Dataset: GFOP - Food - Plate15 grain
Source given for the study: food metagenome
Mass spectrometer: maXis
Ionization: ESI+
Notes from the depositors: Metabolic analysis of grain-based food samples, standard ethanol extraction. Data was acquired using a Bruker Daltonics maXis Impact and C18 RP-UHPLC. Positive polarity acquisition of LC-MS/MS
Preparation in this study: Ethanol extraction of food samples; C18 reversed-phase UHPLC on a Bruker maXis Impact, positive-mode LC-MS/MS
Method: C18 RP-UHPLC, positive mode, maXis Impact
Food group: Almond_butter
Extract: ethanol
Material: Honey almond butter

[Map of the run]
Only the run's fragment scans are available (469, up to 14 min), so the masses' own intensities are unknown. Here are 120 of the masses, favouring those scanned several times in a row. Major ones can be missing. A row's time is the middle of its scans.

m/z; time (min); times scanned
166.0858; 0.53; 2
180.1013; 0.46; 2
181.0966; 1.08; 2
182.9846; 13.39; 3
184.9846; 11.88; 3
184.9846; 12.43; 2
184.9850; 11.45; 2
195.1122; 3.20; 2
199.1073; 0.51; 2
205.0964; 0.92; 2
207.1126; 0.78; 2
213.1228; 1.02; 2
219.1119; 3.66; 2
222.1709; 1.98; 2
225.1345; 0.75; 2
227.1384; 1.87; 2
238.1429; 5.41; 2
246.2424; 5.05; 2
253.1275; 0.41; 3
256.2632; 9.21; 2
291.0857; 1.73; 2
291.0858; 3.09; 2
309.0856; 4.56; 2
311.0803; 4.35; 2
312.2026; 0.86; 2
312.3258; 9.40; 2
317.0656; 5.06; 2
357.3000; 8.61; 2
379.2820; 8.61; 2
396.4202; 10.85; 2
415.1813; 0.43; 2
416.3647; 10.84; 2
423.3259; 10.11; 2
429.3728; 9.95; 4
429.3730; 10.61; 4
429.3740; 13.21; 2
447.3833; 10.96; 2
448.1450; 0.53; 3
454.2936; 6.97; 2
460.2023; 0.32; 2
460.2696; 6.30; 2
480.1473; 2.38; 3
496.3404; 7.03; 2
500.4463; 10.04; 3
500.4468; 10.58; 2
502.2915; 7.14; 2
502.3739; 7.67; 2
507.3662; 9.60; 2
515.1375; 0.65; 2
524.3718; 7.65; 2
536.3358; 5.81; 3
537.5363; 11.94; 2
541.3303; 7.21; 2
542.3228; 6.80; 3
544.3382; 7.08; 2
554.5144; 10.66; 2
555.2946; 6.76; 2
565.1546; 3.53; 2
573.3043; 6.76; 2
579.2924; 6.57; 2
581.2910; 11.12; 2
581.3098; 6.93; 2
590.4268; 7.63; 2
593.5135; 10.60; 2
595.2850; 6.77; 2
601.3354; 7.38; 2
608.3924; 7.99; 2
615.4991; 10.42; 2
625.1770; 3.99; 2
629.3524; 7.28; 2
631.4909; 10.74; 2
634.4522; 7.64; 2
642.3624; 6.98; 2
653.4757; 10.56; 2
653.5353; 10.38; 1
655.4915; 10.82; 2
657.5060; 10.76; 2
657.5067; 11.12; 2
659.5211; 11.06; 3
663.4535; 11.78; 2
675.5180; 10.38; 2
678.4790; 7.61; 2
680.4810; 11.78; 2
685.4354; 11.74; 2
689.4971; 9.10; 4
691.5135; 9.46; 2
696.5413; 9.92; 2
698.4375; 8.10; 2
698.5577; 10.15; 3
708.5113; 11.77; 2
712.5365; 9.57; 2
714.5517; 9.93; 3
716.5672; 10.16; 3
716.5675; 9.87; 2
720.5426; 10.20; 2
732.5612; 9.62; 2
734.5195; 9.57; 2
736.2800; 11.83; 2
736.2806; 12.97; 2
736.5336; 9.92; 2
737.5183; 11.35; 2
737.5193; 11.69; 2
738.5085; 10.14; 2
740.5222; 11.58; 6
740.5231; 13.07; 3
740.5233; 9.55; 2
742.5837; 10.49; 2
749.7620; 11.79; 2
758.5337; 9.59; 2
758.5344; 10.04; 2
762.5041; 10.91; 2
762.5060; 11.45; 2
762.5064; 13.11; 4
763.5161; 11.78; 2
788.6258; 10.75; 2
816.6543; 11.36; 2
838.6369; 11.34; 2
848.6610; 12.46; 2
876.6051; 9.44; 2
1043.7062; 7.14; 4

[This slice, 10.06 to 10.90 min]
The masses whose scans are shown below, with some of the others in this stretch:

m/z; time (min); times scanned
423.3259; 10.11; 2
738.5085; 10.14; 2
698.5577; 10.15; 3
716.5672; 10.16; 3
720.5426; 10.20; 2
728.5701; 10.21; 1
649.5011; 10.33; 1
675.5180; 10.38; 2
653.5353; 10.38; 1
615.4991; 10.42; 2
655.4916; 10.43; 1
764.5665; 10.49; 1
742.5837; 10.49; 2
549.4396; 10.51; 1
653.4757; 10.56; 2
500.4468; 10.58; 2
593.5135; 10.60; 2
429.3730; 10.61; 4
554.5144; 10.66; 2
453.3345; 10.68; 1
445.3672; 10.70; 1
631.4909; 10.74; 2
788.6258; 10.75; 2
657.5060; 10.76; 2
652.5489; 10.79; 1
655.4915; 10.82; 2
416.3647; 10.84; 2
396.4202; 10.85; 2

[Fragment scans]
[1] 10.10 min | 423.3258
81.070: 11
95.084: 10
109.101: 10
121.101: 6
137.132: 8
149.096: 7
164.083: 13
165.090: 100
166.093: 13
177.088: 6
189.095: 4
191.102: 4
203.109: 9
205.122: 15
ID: Best ion formula, uncertain: C29H43O2+. Confidence 0.69.
Structure candidates, most likely first:
  Vatiquinone, CC(C)=CCCC(C)=CCCC(C)=CCCC(C)(O)CCC1=C(C)C(=O)C(C)=C(C)C1=O as [M+H-H2O]+: 0.07
  CC(C=CC1C(C)CCCC1(C)C)=CC=CC1(C)CCc2c(C)c(O)c(C)c(C)c2O1 as [M+H]+: 0.06
  CC(C)=CCCC(C)=CCCC(C)=CC=CC1(C)CCc2c(C)c(O)c(C)c(C)c2O1 as [M+H]+ (in silico): 0.04
  other: 0.83
Peak assignments:
  m/z 205.122 C13H17O2+
  m/z 165.090 C10H13O2+
  m/z 149.096 C10H13O+
  m/z 137.132 C10H17+
  m/z 121.101 C9H13+
  m/z 109.101 C8H13+
  m/z 81.070 C6H9+

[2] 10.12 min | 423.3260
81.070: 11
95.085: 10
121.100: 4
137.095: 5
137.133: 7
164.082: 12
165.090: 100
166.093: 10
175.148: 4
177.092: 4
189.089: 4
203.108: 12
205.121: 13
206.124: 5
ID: Best ion formula, uncertain: C29H43O2+. Confidence 0.69. Likely class: Prenol lipids.
Structure candidates, most likely first:
  Vatiquinone, CC(C)=CCCC(C)=CCCC(C)=CCCC(C)(O)CCC1=C(C)C(=O)C(C)=C(C)C1=O as [M+H-H2O]+: 0.07
  CC(C=CC1C(C)CCCC1(C)C)=CC=CC1(C)CCc2c(C)c(O)c(C)c(C)c2O1 as [M+H]+: 0.06
  CC(C)=CCCC(C)=CCCC(C)=CC=CC1(C)CCc2c(C)c(O)c(C)c(C)c2O1 as [M+H]+ (in silico): 0.04
  other: 0.83
Peak assignments:
  m/z 205.121 C13H17O2+
  m/z 189.089 C12H13O2+
  m/z 165.090 C10H13O2+
  m/z 137.095 C9H13O+
  m/z 121.100 C9H13+
  m/z 95.085 C7H11+
  m/z 81.070 C6H9+

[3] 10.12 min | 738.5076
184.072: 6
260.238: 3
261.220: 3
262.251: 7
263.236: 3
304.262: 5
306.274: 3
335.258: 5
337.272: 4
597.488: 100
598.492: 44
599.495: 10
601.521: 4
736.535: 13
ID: Ion formula C41H73NO8P+; adduct and structure open. Confidence 1.00.
Peak assignments:
  m/z 597.488 C39H65O4+
  m/z 335.258 C21H35O3+
  m/z 304.262 C20H34NO+
  m/z 262.251 C18H32N+
  m/z 184.072 C5H15NO4P+

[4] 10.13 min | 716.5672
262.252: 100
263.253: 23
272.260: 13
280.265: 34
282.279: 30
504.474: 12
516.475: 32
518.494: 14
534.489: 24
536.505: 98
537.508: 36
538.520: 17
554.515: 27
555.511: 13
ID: Likely formula C40H77NO9 ([M+H]+, ion C40H78NO9+). A better scan would help confirm this. Confidence 0.90.
Peak assignments:
  m/z 555.511 C38H67O2+
  m/z 554.515 C34H68NO4+
  m/z 538.520 C34H68NO3+
  m/z 536.505 C34H66NO3+
  m/z 534.489 C34H64NO3+
  m/z 518.494 C34H64NO2+
  m/z 504.474 C33H62NO2+
  m/z 282.279 C18H36NO+
  m/z 262.252 C18H32N+

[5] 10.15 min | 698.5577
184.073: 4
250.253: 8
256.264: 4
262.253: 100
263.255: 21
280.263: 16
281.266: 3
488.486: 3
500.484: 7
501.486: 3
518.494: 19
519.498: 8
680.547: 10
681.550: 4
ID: Comes out with scan 4, and the two masses fit one molecule, C40H77NO9, as [M+H]+ there and [M+H-H2O]+ here. So this ion is probably C40H76NO8+.
Peak assignments:
  m/z 680.547 C40H74NO7+ (H2O lost)
  m/z 518.494 C34H64NO2+
  m/z 500.484 C34H62NO+
  m/z 280.263 C18H34NO+
  m/z 262.253 C18H32N+
  m/z 256.264 C16H34NO+
  m/z 250.253 C17H32N+

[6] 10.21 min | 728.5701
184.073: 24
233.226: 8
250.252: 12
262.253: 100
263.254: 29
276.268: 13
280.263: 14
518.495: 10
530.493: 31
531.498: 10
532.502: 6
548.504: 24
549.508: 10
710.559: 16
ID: Likely formula C41H77NO9 ([M+H]+, ion C41H78NO9+). Confidence 0.97.
Peak assignments:
  m/z 710.559 C41H76NO8+ (H2O lost)
  m/z 548.504 C35H66NO3+
  m/z 532.502 C35H66NO2+
  m/z 530.493 C35H64NO2+
  m/z 518.495 C34H64NO2+
  m/z 280.263 C18H34NO+
  m/z 276.268 C19H34N+
  m/z 262.253 C18H32N+
  m/z 250.252 C17H32N+
  m/z 233.226 C17H29+

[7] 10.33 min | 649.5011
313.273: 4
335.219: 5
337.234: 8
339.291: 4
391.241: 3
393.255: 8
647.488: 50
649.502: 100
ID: Best ion formula, uncertain: C37H70NaO7+.

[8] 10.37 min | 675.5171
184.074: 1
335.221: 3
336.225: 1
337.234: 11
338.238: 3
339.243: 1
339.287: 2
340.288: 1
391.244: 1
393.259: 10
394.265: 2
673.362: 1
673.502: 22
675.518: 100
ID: Ion formula C39H72NaO7+; adduct and structure open.

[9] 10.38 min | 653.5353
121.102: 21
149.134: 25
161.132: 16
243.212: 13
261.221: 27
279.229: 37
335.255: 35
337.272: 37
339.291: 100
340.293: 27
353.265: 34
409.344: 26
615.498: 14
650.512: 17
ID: Best ion formula, uncertain: C39H73O7+. Confidence 0.78.
Peak assignments:
  m/z 353.265 C21H37O4+
  m/z 339.291 C21H39O3+
  m/z 337.272 C21H37O3+
  m/z 335.255 C21H35O3+
  m/z 279.229 C18H31O2+
  m/z 261.221 C18H29O+
  m/z 161.132 C12H17+

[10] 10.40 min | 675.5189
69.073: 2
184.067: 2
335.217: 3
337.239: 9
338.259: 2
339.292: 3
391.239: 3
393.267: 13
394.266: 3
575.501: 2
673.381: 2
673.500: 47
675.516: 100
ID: Ion formula C39H72NaO7+; adduct and structure open.

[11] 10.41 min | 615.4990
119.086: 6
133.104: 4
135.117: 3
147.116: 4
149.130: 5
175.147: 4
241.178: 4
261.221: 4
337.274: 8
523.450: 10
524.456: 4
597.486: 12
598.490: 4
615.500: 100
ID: Likely formula C39H66O5 ([M+H]+, ion C39H67O5+). Confidence 0.77.
Peak assignments:
  m/z 615.500 precursor
  m/z 597.486 C39H65O4+ (H2O lost)
  m/z 523.450 C36H59O2+ (C3H8O3 lost)
  m/z 337.274 C21H37O3+
  m/z 261.221 C18H29O+
  m/z 241.178 C14H25O3+
  m/z 175.147 C13H19+
  m/z 147.116 C11H15+
  m/z 135.117 C10H15+
  m/z 119.086 C9H11+

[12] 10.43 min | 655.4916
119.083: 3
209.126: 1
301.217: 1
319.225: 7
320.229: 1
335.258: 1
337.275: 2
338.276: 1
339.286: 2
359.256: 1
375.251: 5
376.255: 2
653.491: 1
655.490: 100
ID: Best ion formula, uncertain: C39H68NaO6+. This ion alone may not settle the call. Confidence 0.69.
Peak assignments:
  m/z 655.490 precursor
  m/z 337.275 C21H37O3+
  m/z 335.258 C21H35O3+
  m/z 301.217 C20H29O2+

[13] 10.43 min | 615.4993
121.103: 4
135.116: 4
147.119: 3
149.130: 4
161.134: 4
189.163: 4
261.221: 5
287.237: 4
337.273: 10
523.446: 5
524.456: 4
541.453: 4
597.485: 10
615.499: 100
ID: Likely formula C39H66O5 ([M+H]+, ion C39H67O5+). Confidence 0.76.
Peak assignments:
  m/z 615.499 precursor
  m/z 597.485 C39H65O4+ (H2O lost)
  m/z 523.446 C36H59O2+ (C3H8O3 lost)
  m/z 337.273 C21H37O3+
  m/z 287.237 C20H31O+
  m/z 261.221 C18H29O+
  m/z 189.163 C14H21+
  m/z 135.116 C10H15+

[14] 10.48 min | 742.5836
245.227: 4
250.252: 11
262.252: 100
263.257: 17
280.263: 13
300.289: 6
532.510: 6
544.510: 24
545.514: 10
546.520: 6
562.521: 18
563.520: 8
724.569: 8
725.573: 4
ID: Likely formula C42H79NO9 ([M+H]+, ion C42H80NO9+). Confidence 1.00.
Peak assignments:
  m/z 724.569 C42H78NO8+ (H2O lost)
  m/z 563.520 C40H67O+
  m/z 562.521 C36H68NO3+
  m/z 546.520 C36H68NO2+
  m/z 544.510 C36H66NO2+
  m/z 532.510 C35H66NO2+
  m/z 300.289 C18H38NO2+
  m/z 280.263 C18H34NO+
  m/z 262.252 C18H32N+
  m/z 250.252 C17H32N+
  m/z 245.227 C18H29+

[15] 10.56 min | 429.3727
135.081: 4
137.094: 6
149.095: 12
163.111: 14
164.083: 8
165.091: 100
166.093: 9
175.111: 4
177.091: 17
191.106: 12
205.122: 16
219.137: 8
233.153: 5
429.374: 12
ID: Likely formula C29H48O2 ([M+H]+, ion C29H49O2+). Confidence 0.74. Likely class: Prenol lipids.
Peak assignments:
  m/z 429.374 precursor
  m/z 233.153 C15H21O2+
  m/z 219.137 C14H19O2+
  m/z 205.122 C13H17O2+
  m/z 191.106 C12H15O2+
  m/z 177.091 C11H13O2+
  m/z 175.111 C12H15O+
  m/z 165.091 C10H13O2+
  m/z 163.111 C11H15O+
  m/z 149.095 C10H13O+
  m/z 137.094 C9H13O+
  m/z 135.081 C9H11O+

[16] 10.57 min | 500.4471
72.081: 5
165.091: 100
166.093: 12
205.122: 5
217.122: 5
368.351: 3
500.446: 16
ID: Best ion formula, uncertain: C33H58NO2+. Confidence 0.79.
Peak assignments:
  m/z 500.446 precursor
  m/z 217.122 C14H17O2+
  m/z 205.122 C13H17O2+
  m/z 165.091 C10H13O2+
  m/z 72.081 C4H10N+

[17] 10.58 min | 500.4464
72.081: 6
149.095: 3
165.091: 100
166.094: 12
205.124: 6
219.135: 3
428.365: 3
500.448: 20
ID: Best ion formula, uncertain: C33H58NO2+. Confidence 0.60.
Peak assignments:
  m/z 500.448 precursor
  m/z 165.091 C10H13O2+
  m/z 72.081 C4H10N+

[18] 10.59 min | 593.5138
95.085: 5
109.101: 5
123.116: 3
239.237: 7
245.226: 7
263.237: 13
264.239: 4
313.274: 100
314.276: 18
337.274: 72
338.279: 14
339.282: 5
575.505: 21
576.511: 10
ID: Likely formula C37H68O5 ([M+H]+, ion C37H69O5+). Confidence 1.00.
Peak assignments:
  m/z 575.505 C37H67O4+ (H2O lost)
  m/z 337.274 C21H37O3+
  m/z 313.274 C19H37O3+
  m/z 263.237 C18H31O+
  m/z 245.226 C18H29+
  m/z 239.237 C16H31O+
  m/z 109.101 C8H13+
  m/z 95.085 C7H11+

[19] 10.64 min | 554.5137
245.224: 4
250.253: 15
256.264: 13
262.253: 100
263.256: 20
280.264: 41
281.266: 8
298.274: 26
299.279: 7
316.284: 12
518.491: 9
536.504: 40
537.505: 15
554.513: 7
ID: Tentatively the lipid Cer 34:1;O3 (C34H67NO4, [M+H]+). Confidence 0.61.
Peak assignments:
  m/z 554.513 precursor
  m/z 536.504 C34H66NO3+ (H2O lost)
  m/z 518.491 C34H64NO2+ (2 H2O lost)
  m/z 316.284 C18H38NO3+
  m/z 298.274 C18H36NO2+
  m/z 280.264 C18H34NO+
  m/z 262.253 C18H32N+
  m/z 256.264 C16H34NO+
  m/z 250.253 C17H32N+
  m/z 245.224 C18H29+

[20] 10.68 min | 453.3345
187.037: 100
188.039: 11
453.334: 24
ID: Best ion formula, uncertain: C28H46NaO3+. This ion alone may not settle the call. Confidence 0.69.
Peak assignments:
  m/z 453.334 precursor
  m/z 187.037 C9H8NaO3+

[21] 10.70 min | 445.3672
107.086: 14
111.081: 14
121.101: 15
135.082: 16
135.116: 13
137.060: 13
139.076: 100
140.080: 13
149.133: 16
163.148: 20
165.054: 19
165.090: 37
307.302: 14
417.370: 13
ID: Ion formula C29H49O3+; adduct and structure open. Confidence 0.99.
Peak assignments:
  m/z 417.370 C28H49O2+ (CO lost)
  m/z 165.090 C10H13O2+
  m/z 165.054 C9H9O3+
  m/z 163.148 C12H19+
  m/z 149.133 C11H17+
  m/z 139.076 C8H11O2+
  m/z 137.060 C8H9O2+
  m/z 135.116 C10H15+
  m/z 121.101 C9H13+
  m/z 111.081 C7H11O+
  m/z 107.086 C8H11+

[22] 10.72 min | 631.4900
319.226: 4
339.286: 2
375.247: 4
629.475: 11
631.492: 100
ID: Best ion formula, uncertain: C37H68NaO6+.

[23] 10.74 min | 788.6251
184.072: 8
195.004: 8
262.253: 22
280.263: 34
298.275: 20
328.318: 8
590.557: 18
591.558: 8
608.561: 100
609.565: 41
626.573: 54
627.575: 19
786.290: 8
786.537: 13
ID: Tentatively the lipid HexCer 38:1;O4 (C44H85NO10, [M+H]+). Confidence 0.62.
Peak assignments:
  m/z 626.573 C38H76NO5+
  m/z 608.561 C38H74NO4+
  m/z 328.318 C20H42NO2+
  m/z 298.275 C18H36NO2+
  m/z 280.263 C18H34NO+
  m/z 262.253 C18H32N+

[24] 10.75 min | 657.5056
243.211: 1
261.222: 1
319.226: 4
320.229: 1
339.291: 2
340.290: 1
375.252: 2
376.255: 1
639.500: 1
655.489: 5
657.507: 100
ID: Ion formula C39H70NaO6+; adduct and structure open.

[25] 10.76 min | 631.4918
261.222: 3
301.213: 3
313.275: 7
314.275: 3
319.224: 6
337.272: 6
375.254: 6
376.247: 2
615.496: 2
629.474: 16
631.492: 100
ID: Ion formula C37H68NaO6+; adduct and structure open.

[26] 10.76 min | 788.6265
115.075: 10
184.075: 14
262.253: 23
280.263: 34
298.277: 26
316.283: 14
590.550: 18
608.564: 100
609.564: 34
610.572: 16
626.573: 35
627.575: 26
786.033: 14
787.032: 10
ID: Tentatively the lipid HexCer 38:1;O4 (C44H85NO10, [M+H]+). Confidence 0.60.
Peak assignments:
  m/z 626.573 C38H76NO5+
  m/z 610.572 C38H76NO4+
  m/z 608.564 C38H74NO4+
  m/z 590.550 C38H72NO3+
  m/z 316.283 C18H38NO3+
  m/z 280.263 C18H34NO+
  m/z 262.253 C18H32N+
  m/z 115.075 C6H11O2+

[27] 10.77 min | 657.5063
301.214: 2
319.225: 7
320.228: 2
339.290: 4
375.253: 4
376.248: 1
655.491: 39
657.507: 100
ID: Ion formula C39H70NaO6+; adduct and structure open.

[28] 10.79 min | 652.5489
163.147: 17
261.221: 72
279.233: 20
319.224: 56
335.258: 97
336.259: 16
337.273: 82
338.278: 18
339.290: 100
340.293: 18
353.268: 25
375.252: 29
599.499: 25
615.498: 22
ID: Ion formula C39H74NO6+; adduct and structure open. Confidence 0.96.
Peak assignments:
  m/z 599.499 C39H67O4+ (2 H2O + NH3 lost)
  m/z 353.268 C21H37O4+
  m/z 337.273 C21H37O3+
  m/z 335.258 C21H35O3+
  m/z 319.224 C20H31O3+
  m/z 279.233 C18H31O2+
  m/z 261.221 C18H29O+
  m/z 163.147 C12H19+

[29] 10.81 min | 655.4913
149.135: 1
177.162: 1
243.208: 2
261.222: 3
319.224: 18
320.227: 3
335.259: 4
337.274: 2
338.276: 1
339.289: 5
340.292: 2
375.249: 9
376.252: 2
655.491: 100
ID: Best ion formula, uncertain: C39H68NaO6+.
Peak assignments:
  m/z 655.491 precursor
  m/z 339.289 C21H39O3+
  m/z 337.274 C21H37O3+
  m/z 335.259 C21H35O3+
  m/z 261.222 C18H29O+

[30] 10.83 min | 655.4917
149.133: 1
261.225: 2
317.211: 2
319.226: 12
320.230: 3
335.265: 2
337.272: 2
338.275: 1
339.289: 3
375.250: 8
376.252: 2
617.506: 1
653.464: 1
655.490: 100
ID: Likely formula C39H68O6 ([M+Na]+, ion C39H68NaO6+). Confidence 0.73.
Peak assignments:
  m/z 655.490 precursor
  m/z 339.289 C21H39O3+
  m/z 317.211 C20H29O3+
  m/z 149.133 C11H17+

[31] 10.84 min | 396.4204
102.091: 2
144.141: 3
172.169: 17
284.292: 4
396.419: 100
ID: Ion formula C26H54NO+; adduct and structure open. Confidence 0.97.
Structure candidates for C26H53NO [M+H]+, most likely first:
  N-hexadecyldecanamide, CCCCCCCCCCCCCCCCNC(=O)CCCCCCCCC: 0.12
  16-methyl-N-octylheptadecanamide, CCCCCCCCNC(=O)CCCCCCCCCCCCCCC(C)C: 0.07
  N-octyloctadecanamide, CCCCCCCCCCCCCCCCCC(=O)NCCCCCCCC: 0.04
  other: 0.77
Peak assignments:
  m/z 396.419 precursor
  m/z 284.292 C18H38NO+
  m/z 172.169 C10H22NO+
  m/z 102.091 C5H12NO+

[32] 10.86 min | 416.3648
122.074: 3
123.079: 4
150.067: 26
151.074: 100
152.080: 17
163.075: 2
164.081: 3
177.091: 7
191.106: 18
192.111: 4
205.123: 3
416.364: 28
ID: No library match. Tentative formulas, best first: C26H46N3O+ 0.21.

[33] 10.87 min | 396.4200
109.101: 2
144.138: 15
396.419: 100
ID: Best ion formula, uncertain: C26H54NO+. Confidence 0.72.
Peak assignments:
  m/z 396.419 precursor
  m/z 144.138 C8H18NO+
  m/z 109.101 C8H13+

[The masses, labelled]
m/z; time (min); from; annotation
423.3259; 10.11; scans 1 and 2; tentatively C29H43O2+
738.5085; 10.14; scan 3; C41H73NO8P+
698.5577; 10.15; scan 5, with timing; probably [M+H-H2O]+ of the molecule that gives 716.5672 (C40H77NO9)
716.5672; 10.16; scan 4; probably C40H77NO9 [M+H]+
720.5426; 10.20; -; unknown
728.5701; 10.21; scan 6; probably C41H77NO9 [M+H]+
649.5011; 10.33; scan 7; tentatively C37H70NaO7+
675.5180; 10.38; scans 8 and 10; probably C39H72NaO7+
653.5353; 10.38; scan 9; tentatively C39H73O7+
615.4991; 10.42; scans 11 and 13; probably C39H66O5 [M+H]+
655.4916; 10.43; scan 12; tentatively C39H68NaO6+
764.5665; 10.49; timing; probably [M+Na]+ of the molecule that gives 742.5837 (C42H79NO9)
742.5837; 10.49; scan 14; probably C42H79NO9 [M+H]+
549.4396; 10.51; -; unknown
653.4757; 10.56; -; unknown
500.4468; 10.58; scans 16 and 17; tentatively C33H58NO2+
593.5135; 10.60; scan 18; probably C37H68O5 [M+H]+
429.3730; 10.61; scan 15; probably C29H48O2 [M+H]+
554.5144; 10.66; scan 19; tentatively Cer 34:1;O3, C34H67NO4 [M+H]+
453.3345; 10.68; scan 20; tentatively C28H46NaO3+
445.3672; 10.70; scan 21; C29H49O3+
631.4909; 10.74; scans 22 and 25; tentatively C37H68NaO6+
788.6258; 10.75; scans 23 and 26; tentatively HexCer 38:1;O4, C44H85NO10 [M+H]+
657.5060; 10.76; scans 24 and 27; probably C39H70NaO6+
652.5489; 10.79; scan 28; C39H74NO6+
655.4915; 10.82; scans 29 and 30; probably C39H68O6 [M+Na]+
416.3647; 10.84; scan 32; unknown
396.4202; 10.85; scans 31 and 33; C26H54NO+

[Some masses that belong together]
- At 10.16 min, 2 masses probably come from one molecule, C40H77NO9: 716.5672 [M+H]+ and 698.5577 [M+H-H2O]+.
- At 10.49 min, 2 masses probably come from one molecule, C42H79NO9: 742.5837 [M+H]+ and 764.5665 [M+Na]+.